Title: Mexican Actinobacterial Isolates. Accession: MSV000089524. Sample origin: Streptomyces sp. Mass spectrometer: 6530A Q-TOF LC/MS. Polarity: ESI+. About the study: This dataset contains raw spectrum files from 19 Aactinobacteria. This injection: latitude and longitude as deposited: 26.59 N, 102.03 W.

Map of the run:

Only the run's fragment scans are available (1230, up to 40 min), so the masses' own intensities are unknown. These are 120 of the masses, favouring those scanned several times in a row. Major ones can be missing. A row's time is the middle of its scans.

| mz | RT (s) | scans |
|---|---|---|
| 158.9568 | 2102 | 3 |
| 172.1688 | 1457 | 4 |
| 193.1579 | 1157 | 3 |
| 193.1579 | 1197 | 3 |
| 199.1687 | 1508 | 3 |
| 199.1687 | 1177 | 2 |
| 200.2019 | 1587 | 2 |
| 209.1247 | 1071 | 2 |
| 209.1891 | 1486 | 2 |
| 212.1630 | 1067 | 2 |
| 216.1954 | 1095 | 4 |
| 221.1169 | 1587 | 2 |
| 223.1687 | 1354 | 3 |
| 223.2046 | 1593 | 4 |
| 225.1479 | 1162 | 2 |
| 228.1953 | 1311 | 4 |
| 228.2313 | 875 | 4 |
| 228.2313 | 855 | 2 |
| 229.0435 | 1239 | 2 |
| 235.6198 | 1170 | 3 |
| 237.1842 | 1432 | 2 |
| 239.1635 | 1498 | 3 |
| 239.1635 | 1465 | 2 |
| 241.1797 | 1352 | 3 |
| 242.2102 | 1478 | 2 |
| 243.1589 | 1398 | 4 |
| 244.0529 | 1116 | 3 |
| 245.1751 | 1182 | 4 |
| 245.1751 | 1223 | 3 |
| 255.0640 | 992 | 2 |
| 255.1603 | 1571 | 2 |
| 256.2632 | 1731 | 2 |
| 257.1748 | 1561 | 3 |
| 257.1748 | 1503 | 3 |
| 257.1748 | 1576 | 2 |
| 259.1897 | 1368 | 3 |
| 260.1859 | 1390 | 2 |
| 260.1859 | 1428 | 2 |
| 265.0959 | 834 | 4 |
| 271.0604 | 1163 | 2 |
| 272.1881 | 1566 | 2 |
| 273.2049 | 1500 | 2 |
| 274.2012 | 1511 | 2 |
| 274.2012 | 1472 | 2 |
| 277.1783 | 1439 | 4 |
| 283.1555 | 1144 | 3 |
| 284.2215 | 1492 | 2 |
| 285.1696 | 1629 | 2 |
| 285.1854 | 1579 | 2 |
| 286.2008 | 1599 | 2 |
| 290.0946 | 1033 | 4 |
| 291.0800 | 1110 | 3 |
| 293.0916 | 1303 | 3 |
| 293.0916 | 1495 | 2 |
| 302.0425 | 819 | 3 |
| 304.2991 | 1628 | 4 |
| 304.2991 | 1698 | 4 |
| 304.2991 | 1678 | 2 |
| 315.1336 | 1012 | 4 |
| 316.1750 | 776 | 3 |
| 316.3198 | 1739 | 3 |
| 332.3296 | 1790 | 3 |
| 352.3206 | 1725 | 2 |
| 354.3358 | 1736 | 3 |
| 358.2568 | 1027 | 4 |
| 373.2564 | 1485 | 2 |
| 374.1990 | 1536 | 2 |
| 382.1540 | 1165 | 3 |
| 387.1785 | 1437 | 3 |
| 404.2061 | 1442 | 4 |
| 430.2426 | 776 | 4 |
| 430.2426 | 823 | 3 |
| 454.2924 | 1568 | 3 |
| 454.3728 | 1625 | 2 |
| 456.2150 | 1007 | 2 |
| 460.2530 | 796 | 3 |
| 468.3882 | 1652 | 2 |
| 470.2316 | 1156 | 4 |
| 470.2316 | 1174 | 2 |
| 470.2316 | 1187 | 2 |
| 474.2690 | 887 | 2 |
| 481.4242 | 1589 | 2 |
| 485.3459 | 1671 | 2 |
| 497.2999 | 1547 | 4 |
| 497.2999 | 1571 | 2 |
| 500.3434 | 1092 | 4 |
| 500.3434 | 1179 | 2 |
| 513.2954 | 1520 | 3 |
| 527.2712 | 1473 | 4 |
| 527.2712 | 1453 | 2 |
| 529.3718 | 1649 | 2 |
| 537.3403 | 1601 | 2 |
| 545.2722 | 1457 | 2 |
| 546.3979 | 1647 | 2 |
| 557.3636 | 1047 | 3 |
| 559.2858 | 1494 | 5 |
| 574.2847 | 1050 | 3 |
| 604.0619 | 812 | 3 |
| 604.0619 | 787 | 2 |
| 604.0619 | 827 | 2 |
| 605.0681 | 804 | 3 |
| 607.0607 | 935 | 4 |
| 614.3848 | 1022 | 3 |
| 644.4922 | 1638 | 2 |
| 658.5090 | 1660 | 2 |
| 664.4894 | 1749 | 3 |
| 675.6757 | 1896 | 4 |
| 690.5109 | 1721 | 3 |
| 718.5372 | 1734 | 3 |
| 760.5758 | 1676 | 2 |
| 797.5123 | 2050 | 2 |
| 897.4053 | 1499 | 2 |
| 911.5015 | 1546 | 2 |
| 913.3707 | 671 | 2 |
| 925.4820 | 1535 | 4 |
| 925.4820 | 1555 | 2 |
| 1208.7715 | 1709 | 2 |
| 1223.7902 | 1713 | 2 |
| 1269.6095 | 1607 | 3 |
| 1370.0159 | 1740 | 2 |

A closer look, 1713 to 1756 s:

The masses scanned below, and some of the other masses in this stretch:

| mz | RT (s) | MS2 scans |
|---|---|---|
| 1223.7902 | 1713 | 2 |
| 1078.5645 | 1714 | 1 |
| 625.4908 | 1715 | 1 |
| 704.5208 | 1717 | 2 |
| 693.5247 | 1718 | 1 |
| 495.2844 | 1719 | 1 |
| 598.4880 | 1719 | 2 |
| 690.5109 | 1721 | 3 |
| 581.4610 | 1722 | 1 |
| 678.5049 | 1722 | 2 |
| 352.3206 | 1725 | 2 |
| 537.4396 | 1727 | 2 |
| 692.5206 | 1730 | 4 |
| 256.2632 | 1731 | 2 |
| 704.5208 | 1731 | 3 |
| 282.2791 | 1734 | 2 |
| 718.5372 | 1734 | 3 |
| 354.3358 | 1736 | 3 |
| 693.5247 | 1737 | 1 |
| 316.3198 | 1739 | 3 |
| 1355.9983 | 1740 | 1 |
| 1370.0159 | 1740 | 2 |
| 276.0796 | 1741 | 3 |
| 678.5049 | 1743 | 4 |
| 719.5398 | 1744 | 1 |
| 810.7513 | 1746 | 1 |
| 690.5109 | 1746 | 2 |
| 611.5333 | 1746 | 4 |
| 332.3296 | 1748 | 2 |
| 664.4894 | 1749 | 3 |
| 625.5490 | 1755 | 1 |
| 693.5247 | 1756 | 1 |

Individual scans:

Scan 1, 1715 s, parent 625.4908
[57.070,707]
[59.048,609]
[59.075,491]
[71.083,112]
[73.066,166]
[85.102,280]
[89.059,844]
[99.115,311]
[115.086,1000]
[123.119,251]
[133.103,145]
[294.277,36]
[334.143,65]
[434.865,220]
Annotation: C33H69O10+; most likely C33H68O10 as [M+H]+. No structure assigned. Likely class: Organooxygen compounds. A better scan would help confirm this.
Peaks:
89.059: C4H9O2+
85.102: C6H13+
73.066: C4H9O+
59.048: C3H7O+
57.070: C4H9+

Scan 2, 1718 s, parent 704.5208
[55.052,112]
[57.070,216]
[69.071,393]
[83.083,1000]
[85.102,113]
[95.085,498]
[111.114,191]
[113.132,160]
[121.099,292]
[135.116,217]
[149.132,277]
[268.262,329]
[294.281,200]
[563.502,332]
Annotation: PE 33:1, C38H74NO8P, [M+H]+; phosphatidylethanolamine by its class-specific fragments.
Peaks:
563.502: C36H67O4+
294.281: C19H36NO+
268.262: C17H34NO+
149.132: C11H17+
135.116: C10H15+
121.099: C9H13+
113.132: C8H17+
95.085: C7H11+
85.102: C6H13+
69.071: C5H9+
57.070: C4H9+
55.052: C4H7+

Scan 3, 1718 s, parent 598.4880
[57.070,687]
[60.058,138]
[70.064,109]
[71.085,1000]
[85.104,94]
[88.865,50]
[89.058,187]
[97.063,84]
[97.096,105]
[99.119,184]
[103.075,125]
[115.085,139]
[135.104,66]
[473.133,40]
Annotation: C31H68NO9+; most likely C31H64O9 as [M+NH4]+. No structure assigned. Likely class: Organooxygen compounds. A better scan would help confirm this.
Peaks:
103.075: C5H11O2+
97.063: C6H9O+
71.085: C5H11+
57.070: C4H9+
Structure candidates for C31H64O9 [M+NH4]+, most likely first:
CCCCCCCCCCCCOCC(C)OCC(C)OCC(C)OCCOCCOCCOCCOCCO (0.16)
CCCCCCCCCCCCCCCOCCOCCOCCOCCOCCOCCOCCOCCO (0.10)
CCCCCCCCCCCCCOCC(C)OCC(C)OCCOCCOCCOCCOCCOCCO (0.05)
other (0.69)

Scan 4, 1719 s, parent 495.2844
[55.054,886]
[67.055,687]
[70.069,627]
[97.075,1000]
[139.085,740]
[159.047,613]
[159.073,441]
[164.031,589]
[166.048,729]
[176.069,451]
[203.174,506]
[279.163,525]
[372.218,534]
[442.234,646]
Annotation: Low-mass fragments fit 67.055 C5H7+, 55.054 C4H7+. No formula scored well. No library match.

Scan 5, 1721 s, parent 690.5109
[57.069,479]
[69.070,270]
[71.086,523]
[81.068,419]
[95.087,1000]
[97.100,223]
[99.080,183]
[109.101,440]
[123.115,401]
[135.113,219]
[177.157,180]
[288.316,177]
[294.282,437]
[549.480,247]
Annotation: Lipid PE 32:1 (C37H72NO8P, [M+H]+); chains and positions are not fixed.
Peaks:
294.282: C19H36NO+
123.115: C9H15+
109.101: C8H13+
99.080: C6H11O+
97.100: C7H13+
95.087: C7H11+
81.068: C6H9+
71.086: C5H11+
69.070: C5H9+
57.069: C4H9+

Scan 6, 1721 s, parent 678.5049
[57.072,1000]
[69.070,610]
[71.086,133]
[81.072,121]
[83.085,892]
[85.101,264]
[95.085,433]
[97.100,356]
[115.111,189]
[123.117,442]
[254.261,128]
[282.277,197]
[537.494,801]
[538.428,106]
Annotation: Fragments are those of a phosphatidylethanolamine. Mass fits PE 31:0, C36H72NO8P, as [M+H]+.
Peaks:
282.277: C18H36NO+
123.117: C9H15+
115.111: C7H15O+
97.100: C7H13+
95.085: C7H11+
85.101: C6H13+
83.085: C6H11+
71.086: C5H11+
69.070: C5H9+
57.072: C4H9+

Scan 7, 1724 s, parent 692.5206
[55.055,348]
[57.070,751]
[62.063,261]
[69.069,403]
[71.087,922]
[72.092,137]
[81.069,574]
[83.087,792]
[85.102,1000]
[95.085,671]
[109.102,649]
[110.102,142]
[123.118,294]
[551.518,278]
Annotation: Ion formula C37H75NO8P+; adduct and structure open. Likely class: Glycerophospholipids.
Peaks:
123.118: C9H15+
109.102: C8H13+
95.085: C7H11+
85.102: C6H13+
83.087: C6H11+
81.069: C6H9+
69.069: C5H9+
57.070: C4H9+
55.055: C4H7+

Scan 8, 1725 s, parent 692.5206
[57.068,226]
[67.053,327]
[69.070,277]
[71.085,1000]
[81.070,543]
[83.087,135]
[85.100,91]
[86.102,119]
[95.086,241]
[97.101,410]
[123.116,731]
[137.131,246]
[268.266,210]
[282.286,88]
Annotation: [M+H]+ of C37H74NO8P. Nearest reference: PE 32:0; the fit is partial. Compound class: phosphatidylethanolamine.
Peaks:
137.131: C10H17+
123.116: C9H15+
97.101: C7H13+
95.086: C7H11+
85.100: C6H13+
83.087: C6H11+
81.070: C6H9+
71.085: C5H11+

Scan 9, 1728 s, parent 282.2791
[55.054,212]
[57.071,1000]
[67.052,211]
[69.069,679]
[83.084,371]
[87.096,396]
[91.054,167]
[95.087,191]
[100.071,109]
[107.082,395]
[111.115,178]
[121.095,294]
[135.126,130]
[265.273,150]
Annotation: Ion formula C18H36NO+; adduct and structure open.
Peaks:
111.115: C8H15+
95.087: C7H11+
91.054: C7H7+
83.084: C6H11+
69.069: C5H9+
57.071: C4H9+
55.054: C4H7+

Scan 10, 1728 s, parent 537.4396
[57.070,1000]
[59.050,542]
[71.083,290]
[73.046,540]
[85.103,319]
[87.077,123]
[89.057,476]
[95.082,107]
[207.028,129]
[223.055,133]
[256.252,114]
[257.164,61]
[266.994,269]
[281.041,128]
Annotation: Low-mass fragments fit 59.050 C3H7O+, 57.070 C4H9+. No formula scored well. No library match.

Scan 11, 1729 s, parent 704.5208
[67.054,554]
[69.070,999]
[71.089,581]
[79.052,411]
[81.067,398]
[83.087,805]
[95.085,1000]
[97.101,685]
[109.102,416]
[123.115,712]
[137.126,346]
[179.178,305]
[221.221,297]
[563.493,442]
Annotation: Ion formula C38H75NO8P+; adduct and structure open. Likely class: Glycerophospholipids.
Peaks:
179.178: C13H23+
123.115: C9H15+
109.102: C8H13+
97.101: C7H13+
95.085: C7H11+
83.087: C6H11+
69.070: C5H9+
67.054: C5H7+

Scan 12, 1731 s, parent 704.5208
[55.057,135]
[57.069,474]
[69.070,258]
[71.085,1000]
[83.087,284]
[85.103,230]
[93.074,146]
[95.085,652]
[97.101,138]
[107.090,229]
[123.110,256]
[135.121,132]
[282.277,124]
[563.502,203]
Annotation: C38H75NO8P+; most likely C38H74NO8P as [M+H]+. No structure assigned. Likely class: Glycerophospholipids.
Peaks:
563.502: C36H67O4+
282.277: C18H36NO+
97.101: C7H13+
95.085: C7H11+
85.103: C6H13+
83.087: C6H11+
71.085: C5H11+
69.070: C5H9+
57.069: C4H9+

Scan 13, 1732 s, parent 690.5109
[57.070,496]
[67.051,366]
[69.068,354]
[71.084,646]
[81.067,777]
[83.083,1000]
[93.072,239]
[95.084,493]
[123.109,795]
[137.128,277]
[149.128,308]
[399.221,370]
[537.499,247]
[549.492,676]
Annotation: Lipid: PE 32:1 (C37H72NO8P, [M+H]+). Only the total of carbons and double bonds is known.
Peaks:
549.492: C35H65O4+
95.084: C7H11+
71.084: C5H11+
69.068: C5H9+
57.070: C4H9+

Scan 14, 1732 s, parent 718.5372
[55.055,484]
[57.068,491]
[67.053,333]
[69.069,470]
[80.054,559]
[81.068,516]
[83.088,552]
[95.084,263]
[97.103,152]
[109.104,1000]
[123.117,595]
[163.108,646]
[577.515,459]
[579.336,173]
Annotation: Fragments are those of a phosphatidylethanolamine. Mass fits PE 34:1, C39H76NO8P, as [M+H]+.
Peaks:
577.515: C37H69O4+
123.117: C9H15+
97.103: C7H13+
95.084: C7H11+
69.069: C5H9+
67.053: C5H7+
57.068: C4H9+
55.055: C4H7+

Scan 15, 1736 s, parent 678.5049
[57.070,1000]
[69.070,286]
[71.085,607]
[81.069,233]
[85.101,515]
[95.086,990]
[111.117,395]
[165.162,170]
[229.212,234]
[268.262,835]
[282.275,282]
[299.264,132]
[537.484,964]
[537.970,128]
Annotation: Level 3: PE 31:0 | C36H72NO8P | [M+H]+.
Peaks:
537.484: C34H65O4+
268.262: C17H34NO+
165.162: C12H21+
111.117: C8H15+
95.086: C7H11+
85.101: C6H13+
81.069: C6H9+
71.085: C5H11+
69.070: C5H9+
57.070: C4H9+

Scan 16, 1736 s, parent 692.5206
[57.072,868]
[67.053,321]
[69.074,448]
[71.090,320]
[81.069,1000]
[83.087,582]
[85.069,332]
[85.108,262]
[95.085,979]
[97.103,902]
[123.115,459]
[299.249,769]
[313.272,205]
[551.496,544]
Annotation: Level 3: PE 32:0 | C37H74NO8P | [M+H]+.
Peaks:
313.272: C19H37O3+
123.115: C9H15+
95.085: C7H11+
83.087: C6H11+
81.069: C6H9+
67.053: C5H7+

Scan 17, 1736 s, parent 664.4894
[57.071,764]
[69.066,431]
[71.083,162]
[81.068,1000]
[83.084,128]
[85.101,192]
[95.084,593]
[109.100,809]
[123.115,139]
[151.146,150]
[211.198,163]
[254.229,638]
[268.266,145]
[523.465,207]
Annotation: Ion formula probably C35H71NO8P+. Likely class: Glycerophospholipids.
Peaks:
268.266: C17H34NO+
151.146: C11H19+
123.115: C9H15+
109.100: C8H13+
95.084: C7H11+
85.101: C6H13+
83.084: C6H11+
57.071: C4H9+

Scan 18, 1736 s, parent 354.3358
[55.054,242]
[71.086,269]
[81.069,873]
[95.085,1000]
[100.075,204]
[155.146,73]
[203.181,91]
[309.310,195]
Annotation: Ion formula probably C22H44NO2+. A better scan would help confirm this.
Peaks:
100.075: C5H10NO+
95.085: C7H11+
81.069: C6H9+
71.086: C5H11+
55.054: C4H7+

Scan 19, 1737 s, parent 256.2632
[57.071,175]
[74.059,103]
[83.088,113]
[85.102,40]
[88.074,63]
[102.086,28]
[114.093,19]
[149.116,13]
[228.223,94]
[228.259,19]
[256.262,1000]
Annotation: C16H34NO+; most likely C16H33NO as [M+H]+. No structure assigned.
Peaks:
256.262: C16H34NO+ (precursor)
88.074: C4H10NO+
85.102: C6H13+
74.059: C3H8NO+
57.071: C4H9+

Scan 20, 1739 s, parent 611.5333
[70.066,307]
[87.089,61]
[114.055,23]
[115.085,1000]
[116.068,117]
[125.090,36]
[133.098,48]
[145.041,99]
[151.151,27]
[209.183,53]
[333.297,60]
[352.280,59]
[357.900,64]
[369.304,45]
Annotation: C36H71N2O5+; most likely C36H70N2O5 as [M+H]+. No structure assigned. Likely class: Carboxylic acids and derivatives. A better scan would help confirm this.
Peaks:
333.297: C19H41O4+
133.098: C5H13N2O2+
115.085: C5H11N2O+
70.066: C4H8N+

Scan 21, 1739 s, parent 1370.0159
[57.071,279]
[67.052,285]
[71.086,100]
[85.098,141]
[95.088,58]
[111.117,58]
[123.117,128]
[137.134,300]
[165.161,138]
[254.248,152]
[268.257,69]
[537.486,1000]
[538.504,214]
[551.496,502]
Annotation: Low-mass fragments fit 137.134 C10H17+, 123.117 C9H15+, 111.117 C8H15+, 71.086 C5H11+, 57.071 C4H9+. No formula scored well. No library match.

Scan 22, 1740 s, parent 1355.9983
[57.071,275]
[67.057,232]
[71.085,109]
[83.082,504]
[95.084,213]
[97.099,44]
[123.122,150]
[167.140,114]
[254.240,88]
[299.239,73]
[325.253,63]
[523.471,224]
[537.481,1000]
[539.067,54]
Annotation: Ion formula C72H145N2O16P2+; adduct and structure open. This ion alone may not settle the call. Some main peaks are unassigned, so the spectrum may be mixed.

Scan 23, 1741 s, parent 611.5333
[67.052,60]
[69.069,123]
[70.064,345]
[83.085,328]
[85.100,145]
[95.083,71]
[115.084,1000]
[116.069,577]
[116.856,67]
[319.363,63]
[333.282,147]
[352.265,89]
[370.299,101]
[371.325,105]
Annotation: C36H71N2O5+; most likely C36H70N2O5 as [M+H]+. No structure assigned. A better scan would help confirm this.
Peaks:
371.325: C21H43N2O3+
370.299: C21H40NO4+
333.282: C22H37O2+
116.069: C5H10NO2+
85.100: C6H13+
83.085: C6H11+
70.064: C4H8N+
69.069: C5H9+

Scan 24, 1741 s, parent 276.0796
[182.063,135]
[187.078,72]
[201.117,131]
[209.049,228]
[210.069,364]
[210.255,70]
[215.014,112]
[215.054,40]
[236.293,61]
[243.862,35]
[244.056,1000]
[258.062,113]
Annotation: Tentative formulas, best first: C13H14N3O2S+, score 0.67. If right, neutral C13H13N3O2S, [M+H]+. If C13H14N3O2S+: assigned ions: 244.056 C12H10N3OS+, 210.069 C9H12N3OS+, 182.063 C9H12NOS+. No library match.

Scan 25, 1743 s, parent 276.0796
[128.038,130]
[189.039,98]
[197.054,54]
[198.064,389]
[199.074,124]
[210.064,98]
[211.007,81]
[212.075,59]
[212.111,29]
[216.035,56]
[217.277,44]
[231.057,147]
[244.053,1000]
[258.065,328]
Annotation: Losses from the precursor: CH4O to 244.053, CH3NO to 231.057. No formula scored well. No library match.

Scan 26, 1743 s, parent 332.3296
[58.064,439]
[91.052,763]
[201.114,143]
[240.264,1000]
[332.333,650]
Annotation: Tentatively Benzyl-dimethyl-tetradecylammonium, CCCCCCCCCCCCCC[N+](C)(C)Cc1ccccc1 or a related isomer (C23H42N, [M]+). Likely class: Benzene and substituted derivatives.
Peaks:
332.333: C23H42N+ (precursor)
91.052: C7H7+
58.064: C3H8N+

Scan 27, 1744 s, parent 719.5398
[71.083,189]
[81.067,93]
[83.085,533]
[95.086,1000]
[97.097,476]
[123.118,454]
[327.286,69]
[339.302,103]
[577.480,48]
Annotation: Ion formula probably C39H77NO8P+. The selected precursor is its M+1 isotope peak.

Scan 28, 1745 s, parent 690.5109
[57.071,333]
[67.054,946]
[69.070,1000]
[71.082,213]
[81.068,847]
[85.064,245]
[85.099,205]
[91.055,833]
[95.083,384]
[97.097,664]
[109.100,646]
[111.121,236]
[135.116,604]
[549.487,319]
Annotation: phosphatidylethanolamine; PE 32:1; C37H72NO8P; [M+H]+. Only the total of carbons and double bonds is known.
Peaks:
549.487: C35H65O4+
135.116: C10H15+
109.100: C8H13+
91.055: C7H7+
85.099: C6H13+
85.064: C5H9O+
81.068: C6H9+
69.070: C5H9+
67.054: C5H7+
57.071: C4H9+

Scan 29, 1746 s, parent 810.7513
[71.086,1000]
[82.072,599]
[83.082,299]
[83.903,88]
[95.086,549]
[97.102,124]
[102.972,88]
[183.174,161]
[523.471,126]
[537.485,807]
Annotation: C50H100NO6+; most likely C50H96O6 as [M+NH4]+. No structure assigned.
Peaks:
537.485: C34H65O4+
523.471: C33H63O4+
183.174: C12H23O+
97.102: C7H13+
95.086: C7H11+
71.086: C5H11+

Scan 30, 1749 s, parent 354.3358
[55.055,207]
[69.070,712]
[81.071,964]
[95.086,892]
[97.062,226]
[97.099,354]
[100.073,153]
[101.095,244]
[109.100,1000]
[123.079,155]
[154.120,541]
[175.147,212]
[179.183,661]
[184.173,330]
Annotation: Ion formula probably C22H44NO2+. A better scan would help confirm this.
Peaks:
175.147: C13H19+
123.079: C8H11O+
109.100: C8H13+
101.095: C6H13O+
95.086: C7H11+
81.071: C6H9+
69.070: C5H9+
55.055: C4H7+

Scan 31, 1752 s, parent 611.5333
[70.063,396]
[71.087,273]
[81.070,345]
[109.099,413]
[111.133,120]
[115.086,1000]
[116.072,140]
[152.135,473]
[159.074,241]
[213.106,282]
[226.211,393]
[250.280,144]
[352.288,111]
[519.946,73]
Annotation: Ion formula probably C36H71N2O5+. Some main peaks are unassigned, so the spectrum may be mixed.

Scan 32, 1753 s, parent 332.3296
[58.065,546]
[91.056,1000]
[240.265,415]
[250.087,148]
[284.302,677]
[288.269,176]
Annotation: Tentatively Benzyl-dimethyl-tetradecylammonium, CCCCCCCCCCCCCC[N+](C)(C)Cc1ccccc1 or a related isomer (C23H42N, [M]+). Likely class: Benzene and substituted derivatives.
Peaks:
288.269: C20H34N+
91.056: C7H7+
58.065: C3H8N+

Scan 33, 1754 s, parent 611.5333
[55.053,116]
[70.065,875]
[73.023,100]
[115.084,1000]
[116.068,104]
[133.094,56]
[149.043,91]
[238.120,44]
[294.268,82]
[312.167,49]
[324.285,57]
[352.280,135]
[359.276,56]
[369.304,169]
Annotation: Ion formula probably C36H71N2O5+.

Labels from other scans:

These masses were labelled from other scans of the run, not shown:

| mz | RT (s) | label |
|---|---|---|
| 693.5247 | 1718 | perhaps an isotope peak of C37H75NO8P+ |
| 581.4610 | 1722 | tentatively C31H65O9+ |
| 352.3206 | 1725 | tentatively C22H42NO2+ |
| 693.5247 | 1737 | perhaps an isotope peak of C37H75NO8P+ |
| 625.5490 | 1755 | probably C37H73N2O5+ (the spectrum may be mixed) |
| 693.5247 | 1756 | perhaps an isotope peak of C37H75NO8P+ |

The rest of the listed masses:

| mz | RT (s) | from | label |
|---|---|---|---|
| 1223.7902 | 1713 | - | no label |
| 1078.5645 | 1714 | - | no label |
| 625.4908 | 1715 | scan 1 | probably C33H68O10 [M+H]+ |
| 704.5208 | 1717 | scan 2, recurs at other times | PE 33:1, C38H74NO8P [M+H]+ (perhaps background, or a peak's tail) |
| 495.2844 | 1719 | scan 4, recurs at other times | no label (perhaps background, or a peak's tail) |
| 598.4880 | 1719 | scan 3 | probably C31H64O9 [M+NH4]+ |
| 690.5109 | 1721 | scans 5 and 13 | PE 32:1, C37H72NO8P [M+H]+ |
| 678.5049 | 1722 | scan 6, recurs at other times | PE 31:0, C36H72NO8P [M+H]+ (perhaps background, or a peak's tail) |
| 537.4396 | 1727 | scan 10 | no label |
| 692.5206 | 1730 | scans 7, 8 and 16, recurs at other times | PE 32:0, C37H74NO8P [M+H]+ (perhaps background, or a peak's tail) |
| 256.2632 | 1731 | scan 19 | probably C16H33NO [M+H]+ |
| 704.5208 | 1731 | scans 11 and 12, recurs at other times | probably C38H74NO8P [M+H]+ (perhaps background, or a peak's tail) |
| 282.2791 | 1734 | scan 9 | C18H36NO+ |
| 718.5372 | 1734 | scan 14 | PE 34:1, C39H76NO8P [M+H]+ |
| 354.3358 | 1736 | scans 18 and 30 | tentatively C22H44NO2+ |
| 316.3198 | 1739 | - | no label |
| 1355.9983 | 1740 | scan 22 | probably C72H145N2O16P2+ (the spectrum may be mixed) |
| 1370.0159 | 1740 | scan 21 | no label |
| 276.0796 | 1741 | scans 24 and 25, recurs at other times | no label (perhaps background, or a peak's tail) |
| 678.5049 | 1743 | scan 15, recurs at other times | PE 31:0, C36H72NO8P [M+H]+ (perhaps background, or a peak's tail) |
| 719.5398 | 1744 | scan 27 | perhaps an isotope peak of C39H77NO8P+ |
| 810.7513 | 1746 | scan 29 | probably C50H96O6 [M+NH4]+ |
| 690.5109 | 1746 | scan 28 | PE 32:1, C37H72NO8P [M+H]+ |
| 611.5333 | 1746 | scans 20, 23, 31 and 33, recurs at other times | probably C36H70N2O5 [M+H]+ (perhaps background, or a peak's tail) |
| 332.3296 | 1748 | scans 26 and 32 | tentatively Benzyl-dimethyl-tetradecylammonium or an isomer, C23H42N [M]+, usually a lab contaminant |
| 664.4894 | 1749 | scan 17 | tentatively C35H71NO8P+ |